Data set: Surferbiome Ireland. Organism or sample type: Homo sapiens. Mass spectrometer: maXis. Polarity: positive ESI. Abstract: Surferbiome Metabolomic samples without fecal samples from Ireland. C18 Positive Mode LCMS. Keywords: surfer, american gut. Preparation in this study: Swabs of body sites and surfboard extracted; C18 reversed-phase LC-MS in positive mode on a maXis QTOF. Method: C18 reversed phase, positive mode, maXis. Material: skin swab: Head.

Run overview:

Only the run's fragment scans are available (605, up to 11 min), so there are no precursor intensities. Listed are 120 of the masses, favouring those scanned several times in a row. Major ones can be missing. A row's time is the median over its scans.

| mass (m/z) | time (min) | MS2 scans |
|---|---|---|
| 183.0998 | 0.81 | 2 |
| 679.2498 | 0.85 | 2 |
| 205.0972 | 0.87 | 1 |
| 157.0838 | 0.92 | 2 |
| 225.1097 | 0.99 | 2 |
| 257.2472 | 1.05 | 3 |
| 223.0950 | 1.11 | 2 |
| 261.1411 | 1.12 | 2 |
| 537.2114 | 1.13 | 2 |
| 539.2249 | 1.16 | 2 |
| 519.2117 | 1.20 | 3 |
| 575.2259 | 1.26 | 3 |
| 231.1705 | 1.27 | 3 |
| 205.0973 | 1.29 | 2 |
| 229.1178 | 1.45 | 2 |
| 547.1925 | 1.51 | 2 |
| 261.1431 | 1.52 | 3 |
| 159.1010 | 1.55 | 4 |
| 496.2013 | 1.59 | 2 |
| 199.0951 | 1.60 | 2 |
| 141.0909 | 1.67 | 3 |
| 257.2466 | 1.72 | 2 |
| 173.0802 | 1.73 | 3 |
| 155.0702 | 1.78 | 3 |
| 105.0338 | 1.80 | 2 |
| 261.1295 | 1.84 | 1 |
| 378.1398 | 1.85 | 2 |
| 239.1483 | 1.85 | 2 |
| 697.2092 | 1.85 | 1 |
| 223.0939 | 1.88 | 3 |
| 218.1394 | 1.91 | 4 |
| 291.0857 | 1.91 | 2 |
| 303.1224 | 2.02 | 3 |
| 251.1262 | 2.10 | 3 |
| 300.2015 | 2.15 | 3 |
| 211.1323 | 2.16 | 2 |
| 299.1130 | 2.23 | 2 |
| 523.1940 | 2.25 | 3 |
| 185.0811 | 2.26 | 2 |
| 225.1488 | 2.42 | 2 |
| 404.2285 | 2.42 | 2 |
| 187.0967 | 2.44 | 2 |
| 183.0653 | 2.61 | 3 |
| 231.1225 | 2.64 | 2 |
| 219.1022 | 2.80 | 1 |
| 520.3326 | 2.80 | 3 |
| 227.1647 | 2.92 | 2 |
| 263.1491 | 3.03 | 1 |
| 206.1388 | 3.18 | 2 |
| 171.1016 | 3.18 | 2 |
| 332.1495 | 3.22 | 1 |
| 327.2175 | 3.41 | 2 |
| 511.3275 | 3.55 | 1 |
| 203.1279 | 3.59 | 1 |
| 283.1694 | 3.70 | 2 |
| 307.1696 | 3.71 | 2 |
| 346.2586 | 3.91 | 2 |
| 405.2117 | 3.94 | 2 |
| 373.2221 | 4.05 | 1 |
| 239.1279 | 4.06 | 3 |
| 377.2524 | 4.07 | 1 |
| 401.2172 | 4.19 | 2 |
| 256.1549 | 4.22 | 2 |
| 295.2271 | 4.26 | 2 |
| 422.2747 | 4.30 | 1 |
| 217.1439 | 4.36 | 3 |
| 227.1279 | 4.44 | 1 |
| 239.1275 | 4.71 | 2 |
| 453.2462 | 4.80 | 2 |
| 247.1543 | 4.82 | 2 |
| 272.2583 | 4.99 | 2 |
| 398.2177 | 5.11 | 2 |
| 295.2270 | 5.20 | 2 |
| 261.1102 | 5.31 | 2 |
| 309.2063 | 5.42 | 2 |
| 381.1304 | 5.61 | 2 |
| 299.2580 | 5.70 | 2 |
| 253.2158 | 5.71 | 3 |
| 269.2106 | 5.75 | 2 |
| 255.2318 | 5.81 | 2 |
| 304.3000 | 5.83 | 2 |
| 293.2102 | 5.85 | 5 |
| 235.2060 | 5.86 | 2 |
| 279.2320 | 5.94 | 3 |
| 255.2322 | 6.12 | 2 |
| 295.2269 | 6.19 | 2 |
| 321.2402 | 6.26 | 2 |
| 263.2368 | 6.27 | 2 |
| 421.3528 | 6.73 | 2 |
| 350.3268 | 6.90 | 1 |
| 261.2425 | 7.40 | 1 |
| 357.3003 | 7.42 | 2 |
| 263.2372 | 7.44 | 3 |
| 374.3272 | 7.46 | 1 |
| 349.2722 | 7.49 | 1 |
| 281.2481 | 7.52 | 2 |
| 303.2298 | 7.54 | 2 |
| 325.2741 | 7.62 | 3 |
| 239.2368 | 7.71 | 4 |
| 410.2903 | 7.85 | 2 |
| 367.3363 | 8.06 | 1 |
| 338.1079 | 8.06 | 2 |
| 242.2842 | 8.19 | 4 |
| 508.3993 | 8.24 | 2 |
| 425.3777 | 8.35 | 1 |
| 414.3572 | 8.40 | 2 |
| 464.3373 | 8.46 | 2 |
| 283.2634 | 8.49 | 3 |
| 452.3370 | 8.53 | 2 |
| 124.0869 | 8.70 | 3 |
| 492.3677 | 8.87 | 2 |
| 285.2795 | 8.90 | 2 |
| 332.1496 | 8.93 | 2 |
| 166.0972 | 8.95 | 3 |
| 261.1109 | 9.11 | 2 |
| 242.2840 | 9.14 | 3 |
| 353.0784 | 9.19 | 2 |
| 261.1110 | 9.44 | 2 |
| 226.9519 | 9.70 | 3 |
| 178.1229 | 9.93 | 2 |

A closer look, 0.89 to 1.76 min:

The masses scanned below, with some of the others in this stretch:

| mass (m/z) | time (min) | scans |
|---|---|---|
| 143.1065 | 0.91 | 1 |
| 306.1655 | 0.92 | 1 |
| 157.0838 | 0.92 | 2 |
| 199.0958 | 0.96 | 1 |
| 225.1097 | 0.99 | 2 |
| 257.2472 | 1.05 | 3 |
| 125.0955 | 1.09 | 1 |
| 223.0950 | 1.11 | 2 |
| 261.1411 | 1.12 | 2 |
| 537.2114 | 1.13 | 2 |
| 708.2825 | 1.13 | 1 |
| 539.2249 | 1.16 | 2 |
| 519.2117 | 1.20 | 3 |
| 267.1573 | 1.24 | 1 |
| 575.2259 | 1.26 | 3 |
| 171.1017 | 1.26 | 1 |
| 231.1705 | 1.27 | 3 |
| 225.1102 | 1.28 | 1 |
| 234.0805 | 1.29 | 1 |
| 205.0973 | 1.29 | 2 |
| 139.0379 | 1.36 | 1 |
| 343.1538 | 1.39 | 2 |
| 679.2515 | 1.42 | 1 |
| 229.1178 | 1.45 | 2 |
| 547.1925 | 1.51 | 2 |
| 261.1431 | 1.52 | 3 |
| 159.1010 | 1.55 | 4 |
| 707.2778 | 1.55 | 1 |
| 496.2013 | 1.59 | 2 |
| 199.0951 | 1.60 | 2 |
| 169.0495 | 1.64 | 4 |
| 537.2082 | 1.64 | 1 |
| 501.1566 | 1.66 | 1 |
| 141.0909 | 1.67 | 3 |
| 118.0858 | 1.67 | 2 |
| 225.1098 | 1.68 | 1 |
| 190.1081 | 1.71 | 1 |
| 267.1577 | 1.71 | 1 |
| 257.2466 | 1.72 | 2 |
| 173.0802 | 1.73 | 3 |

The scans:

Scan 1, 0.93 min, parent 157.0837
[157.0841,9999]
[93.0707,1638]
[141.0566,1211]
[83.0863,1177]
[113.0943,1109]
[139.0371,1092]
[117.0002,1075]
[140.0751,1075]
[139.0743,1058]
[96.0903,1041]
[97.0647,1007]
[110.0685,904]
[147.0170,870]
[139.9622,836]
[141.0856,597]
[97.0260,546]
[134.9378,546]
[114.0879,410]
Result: Best ion formula, uncertain: C6H14NaO3+. A better scan would help confirm this.

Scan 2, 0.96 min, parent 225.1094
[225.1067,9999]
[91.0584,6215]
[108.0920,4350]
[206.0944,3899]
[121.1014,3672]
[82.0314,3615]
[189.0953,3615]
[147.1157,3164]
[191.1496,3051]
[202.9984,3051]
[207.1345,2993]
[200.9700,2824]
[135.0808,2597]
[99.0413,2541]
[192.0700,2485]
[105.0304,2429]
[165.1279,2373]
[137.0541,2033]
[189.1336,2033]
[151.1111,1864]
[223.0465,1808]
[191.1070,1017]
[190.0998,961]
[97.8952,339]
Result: No annotation.

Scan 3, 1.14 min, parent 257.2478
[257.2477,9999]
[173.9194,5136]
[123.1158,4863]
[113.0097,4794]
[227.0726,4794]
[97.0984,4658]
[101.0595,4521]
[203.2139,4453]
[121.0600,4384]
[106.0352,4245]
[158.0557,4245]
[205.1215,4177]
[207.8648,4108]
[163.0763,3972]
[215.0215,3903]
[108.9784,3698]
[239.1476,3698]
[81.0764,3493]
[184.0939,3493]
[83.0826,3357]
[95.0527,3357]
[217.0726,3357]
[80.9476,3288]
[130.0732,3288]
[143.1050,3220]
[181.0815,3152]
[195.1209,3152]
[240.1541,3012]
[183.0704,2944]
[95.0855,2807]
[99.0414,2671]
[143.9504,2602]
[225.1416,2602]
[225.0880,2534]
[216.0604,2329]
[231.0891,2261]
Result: Best ion formula, uncertain: C16H33O2+. Some main peaks are unassigned, so the spectrum may be mixed.

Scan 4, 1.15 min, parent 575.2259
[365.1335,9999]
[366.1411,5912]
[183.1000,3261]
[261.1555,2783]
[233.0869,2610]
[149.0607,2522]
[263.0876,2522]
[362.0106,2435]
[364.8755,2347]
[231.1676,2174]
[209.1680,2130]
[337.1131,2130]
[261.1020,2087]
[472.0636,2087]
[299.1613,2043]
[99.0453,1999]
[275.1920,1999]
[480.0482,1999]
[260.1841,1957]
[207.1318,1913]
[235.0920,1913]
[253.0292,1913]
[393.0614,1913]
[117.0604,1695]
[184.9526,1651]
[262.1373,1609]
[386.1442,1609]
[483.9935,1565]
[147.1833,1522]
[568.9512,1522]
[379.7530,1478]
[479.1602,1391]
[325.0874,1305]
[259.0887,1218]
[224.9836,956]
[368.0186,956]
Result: Best ion formula, uncertain: C31H36NaO9+. A better scan would help confirm this. Some main peaks are unassigned, so the spectrum may be mixed.

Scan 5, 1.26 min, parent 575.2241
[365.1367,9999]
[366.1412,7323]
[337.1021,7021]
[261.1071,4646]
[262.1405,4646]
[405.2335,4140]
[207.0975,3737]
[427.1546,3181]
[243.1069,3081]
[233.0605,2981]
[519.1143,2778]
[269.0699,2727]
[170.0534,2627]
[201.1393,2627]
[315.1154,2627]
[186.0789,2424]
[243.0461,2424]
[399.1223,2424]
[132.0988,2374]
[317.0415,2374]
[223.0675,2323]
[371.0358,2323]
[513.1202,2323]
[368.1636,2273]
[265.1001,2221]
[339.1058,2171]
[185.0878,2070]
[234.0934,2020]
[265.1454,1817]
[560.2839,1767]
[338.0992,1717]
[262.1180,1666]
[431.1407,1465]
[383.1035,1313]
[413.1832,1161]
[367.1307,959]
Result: Best ion formula, uncertain: C31H36NaO9+. A better scan would help confirm this.

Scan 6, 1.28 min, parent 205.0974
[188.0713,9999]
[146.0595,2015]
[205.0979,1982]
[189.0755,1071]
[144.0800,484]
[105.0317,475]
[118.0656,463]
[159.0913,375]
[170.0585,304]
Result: [M+H]+ of C11H12N2O2, probably Tryptophan, NC(Cc1c[nH]c2ccccc12)C(=O)O. Class: Indoles and derivatives. A better scan would help confirm this.
Structure candidates for C11H12N2O2 [M+H]+, most likely first:
Tryptophan, NC(Cc1c[nH]c2ccccc12)C(=O)O: 87%
other: 13%
Peak assignments:
m/z 118.0656 C8H8N+ (piece *c1c[nH]c2ccccc12)
m/z 144.0800 C10H10N+
m/z 146.0595 C9H8NO+
m/z 188.0713 C11H10NO2+
m/z 205.0979 C11H13N2O2+ (precursor)

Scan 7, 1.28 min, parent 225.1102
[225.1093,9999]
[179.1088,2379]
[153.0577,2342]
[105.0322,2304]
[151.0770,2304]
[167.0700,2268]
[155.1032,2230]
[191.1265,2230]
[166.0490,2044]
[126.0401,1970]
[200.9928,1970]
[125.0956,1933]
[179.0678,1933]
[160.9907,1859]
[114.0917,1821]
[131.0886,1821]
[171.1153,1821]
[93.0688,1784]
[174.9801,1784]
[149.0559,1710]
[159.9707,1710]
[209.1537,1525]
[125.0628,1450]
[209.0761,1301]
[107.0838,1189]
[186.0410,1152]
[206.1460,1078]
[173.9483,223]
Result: Best ion formula, uncertain: C10H18NaO4+. A better scan would help confirm this.

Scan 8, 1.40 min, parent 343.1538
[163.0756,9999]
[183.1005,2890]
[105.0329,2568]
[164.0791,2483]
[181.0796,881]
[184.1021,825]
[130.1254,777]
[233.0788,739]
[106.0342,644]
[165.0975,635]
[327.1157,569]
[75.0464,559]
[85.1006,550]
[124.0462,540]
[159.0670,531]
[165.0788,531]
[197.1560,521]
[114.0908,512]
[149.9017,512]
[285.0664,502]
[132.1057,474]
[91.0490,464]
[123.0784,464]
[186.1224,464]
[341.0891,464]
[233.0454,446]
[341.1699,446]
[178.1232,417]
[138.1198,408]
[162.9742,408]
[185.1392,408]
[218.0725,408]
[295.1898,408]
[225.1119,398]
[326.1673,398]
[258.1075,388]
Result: Likely Di(propylene glycol) dibenzoate, CC(COCC(C)OC(=O)c1ccccc1)OC(=O)c1ccccc1 or a close isomer (C20H22O5, [M+H]+). Class: Benzene and substituted derivatives.
Structure candidates for C20H22O5 [M+H]+, most likely first:
Di(propylene glycol) dibenzoate, CC(COCC(C)OC(=O)c1ccccc1)OC(=O)c1ccccc1: 43%
2-(2-benzoyloxypropoxy)propyl benzoate, CC(COC(=O)c1ccccc1)OCC(C)OC(=O)c1ccccc1: 5%
3-(3-benzoyloxypropoxy)propyl benzoate, O=C(OCCCOCCCOC(=O)c1ccccc1)c1ccccc1: 4%
other: 48%
Peak assignments:
m/z 85.1006 C6H13+
m/z 105.0329 C7H5O+
m/z 163.0756 C10H11O2+
m/z 183.1005 C10H15O3+
m/z 233.0454 C12H9O5+

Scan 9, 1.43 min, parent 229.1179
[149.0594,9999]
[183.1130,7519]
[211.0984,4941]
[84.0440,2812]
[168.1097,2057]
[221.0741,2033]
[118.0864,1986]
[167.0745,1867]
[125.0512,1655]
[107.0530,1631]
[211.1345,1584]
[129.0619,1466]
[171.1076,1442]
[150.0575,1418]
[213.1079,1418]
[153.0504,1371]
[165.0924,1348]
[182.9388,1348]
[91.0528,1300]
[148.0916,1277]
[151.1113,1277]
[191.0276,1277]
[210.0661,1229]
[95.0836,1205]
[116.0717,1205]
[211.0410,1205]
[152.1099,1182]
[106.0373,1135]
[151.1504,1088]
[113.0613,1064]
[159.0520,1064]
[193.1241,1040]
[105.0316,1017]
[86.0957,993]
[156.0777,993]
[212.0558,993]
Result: Best ion formula, uncertain: C10H17N2O4+. A better scan would help confirm this.

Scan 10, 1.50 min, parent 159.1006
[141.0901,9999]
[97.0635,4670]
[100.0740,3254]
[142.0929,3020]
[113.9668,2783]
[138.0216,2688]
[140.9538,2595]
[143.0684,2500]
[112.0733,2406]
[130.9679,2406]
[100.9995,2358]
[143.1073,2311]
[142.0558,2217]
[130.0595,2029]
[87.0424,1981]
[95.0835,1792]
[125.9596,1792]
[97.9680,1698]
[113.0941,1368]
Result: Neutral losses: H2O to 141.0901, CH2O2 to 113.0941, CH2O2 + H2O to 95.0835. Small ions: 143.1073 C8H15O2+.

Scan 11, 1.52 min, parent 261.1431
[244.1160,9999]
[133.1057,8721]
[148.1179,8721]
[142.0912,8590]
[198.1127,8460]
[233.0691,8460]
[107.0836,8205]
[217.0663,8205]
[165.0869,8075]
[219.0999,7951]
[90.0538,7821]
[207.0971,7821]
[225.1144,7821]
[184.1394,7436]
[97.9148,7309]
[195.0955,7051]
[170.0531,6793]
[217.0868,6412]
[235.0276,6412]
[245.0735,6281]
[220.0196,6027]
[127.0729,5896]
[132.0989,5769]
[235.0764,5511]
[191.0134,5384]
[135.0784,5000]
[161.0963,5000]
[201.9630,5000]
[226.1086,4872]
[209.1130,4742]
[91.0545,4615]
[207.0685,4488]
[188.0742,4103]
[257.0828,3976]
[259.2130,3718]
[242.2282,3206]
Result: Best ion formula, uncertain: C11H21N2O5+. This spectrum alone may not be enough to confirm it. Some main peaks are unassigned, so the spectrum may be mixed.

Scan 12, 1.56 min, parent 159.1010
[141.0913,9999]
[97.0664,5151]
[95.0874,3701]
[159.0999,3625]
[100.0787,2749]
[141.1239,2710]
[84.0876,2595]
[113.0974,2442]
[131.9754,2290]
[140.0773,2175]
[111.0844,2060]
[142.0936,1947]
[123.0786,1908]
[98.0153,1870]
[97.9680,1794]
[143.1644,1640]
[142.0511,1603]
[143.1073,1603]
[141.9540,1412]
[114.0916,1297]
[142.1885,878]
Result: The ion is C8H15O3+. A better scan would help confirm this. Some main peaks are unassigned, so the spectrum may be mixed.

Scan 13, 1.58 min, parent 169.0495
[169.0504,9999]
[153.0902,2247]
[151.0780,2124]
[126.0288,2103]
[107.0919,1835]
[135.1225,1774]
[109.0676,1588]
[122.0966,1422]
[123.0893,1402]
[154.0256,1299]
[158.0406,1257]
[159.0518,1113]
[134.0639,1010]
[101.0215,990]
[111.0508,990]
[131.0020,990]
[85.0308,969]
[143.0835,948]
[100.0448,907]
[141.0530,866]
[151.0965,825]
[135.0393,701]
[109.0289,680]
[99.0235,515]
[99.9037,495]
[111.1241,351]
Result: Best ion formula, uncertain: C8H9O4+. A better scan would help confirm this. Some main peaks are unassigned, so the spectrum may be mixed.

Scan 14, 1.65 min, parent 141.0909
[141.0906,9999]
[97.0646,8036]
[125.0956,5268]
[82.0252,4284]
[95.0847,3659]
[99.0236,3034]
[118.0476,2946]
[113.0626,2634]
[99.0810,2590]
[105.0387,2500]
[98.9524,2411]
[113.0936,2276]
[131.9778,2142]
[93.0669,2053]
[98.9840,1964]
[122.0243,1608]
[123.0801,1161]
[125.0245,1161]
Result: The ion is C8H13O2+.

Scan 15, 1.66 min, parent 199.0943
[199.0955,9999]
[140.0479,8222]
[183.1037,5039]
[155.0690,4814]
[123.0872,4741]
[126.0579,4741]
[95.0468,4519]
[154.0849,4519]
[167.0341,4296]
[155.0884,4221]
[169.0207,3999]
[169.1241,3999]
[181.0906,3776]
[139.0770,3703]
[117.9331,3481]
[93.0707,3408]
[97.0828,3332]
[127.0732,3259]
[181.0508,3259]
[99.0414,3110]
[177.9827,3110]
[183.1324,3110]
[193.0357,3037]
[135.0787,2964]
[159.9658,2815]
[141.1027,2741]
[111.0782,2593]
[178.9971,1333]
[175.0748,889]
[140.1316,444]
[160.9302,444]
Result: Best ion formula, uncertain: C8H16NaO4+. Another ion of the same compound would help confirm this. Some main peaks are unassigned, so the spectrum may be mixed.

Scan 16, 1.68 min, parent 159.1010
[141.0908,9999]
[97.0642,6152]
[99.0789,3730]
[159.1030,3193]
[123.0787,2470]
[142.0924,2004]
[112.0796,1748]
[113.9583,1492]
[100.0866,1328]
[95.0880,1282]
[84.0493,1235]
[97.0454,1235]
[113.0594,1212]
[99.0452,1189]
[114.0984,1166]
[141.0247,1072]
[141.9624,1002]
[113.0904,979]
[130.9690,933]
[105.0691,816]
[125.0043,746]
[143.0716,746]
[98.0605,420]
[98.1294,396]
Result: The ion is C8H15O3+. A better scan would help confirm this.

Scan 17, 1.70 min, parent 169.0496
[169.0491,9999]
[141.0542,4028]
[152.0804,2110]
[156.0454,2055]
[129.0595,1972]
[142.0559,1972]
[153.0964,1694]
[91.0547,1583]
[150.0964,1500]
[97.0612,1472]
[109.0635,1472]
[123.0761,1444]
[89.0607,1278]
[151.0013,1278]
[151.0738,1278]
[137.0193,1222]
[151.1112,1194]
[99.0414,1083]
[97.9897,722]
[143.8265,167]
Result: Best ion formula, uncertain: C8H9O4+. A better scan would help confirm this.

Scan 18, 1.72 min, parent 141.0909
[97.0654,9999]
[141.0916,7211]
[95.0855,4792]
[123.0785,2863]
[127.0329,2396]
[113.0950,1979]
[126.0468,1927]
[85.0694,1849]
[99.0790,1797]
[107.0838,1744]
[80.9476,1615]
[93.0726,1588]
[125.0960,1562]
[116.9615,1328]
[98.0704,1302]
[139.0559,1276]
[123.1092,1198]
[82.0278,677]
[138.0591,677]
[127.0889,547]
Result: The ion is C8H13O2+.

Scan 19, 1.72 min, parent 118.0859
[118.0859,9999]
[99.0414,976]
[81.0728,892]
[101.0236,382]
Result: Best ion formula, uncertain: C5H12NO2+. A better scan would help confirm this.

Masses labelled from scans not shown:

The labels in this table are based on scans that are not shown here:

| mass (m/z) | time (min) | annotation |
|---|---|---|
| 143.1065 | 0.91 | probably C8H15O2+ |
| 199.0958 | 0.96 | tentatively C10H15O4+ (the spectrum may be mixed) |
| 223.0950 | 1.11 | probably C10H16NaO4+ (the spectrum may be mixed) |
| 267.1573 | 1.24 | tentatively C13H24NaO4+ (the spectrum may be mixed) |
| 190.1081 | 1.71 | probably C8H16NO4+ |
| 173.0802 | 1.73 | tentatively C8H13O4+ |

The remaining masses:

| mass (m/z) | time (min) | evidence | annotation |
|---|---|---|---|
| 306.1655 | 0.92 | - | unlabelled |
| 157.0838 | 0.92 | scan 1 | tentatively C6H14NaO3+ |
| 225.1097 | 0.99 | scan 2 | unlabelled |
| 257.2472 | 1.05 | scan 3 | tentatively C16H33O2+ (the spectrum may be mixed) |
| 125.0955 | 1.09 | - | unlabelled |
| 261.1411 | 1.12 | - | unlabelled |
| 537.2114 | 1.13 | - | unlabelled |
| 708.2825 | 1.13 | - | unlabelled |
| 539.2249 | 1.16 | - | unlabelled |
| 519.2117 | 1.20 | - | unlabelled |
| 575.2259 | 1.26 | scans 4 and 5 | tentatively C31H36NaO9+ (the spectrum may be mixed) |
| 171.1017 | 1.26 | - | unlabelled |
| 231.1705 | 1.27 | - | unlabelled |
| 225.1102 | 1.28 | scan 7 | tentatively C10H18NaO4+ |
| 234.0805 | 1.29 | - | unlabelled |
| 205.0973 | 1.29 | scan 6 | likely Tryptophan, C11H12N2O2 [M+H]+ |
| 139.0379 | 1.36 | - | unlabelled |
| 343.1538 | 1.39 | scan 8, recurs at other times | likely Di(propylene glycol) dibenzoate or an isomer, C20H22O5 [M+H]+, usually a lab contaminant (perhaps background, or a peak's tail) |
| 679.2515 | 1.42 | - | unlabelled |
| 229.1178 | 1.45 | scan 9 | tentatively C10H17N2O4+ |
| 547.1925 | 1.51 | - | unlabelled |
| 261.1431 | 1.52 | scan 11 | tentatively C11H21N2O5+ (the spectrum may be mixed) |
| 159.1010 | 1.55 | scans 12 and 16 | probably C8H15O3+ (the spectrum may be mixed) |
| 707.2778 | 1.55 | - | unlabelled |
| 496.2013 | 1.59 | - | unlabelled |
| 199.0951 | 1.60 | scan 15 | tentatively C8H16NaO4+ (the spectrum may be mixed) |
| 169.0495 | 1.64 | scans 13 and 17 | tentatively C8H9O4+ (the spectrum may be mixed) |
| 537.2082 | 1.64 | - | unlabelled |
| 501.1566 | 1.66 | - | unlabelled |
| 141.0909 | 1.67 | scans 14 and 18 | probably C8H13O2+ |
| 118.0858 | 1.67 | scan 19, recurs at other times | tentatively C5H12NO2+ (perhaps background, or a peak's tail) |
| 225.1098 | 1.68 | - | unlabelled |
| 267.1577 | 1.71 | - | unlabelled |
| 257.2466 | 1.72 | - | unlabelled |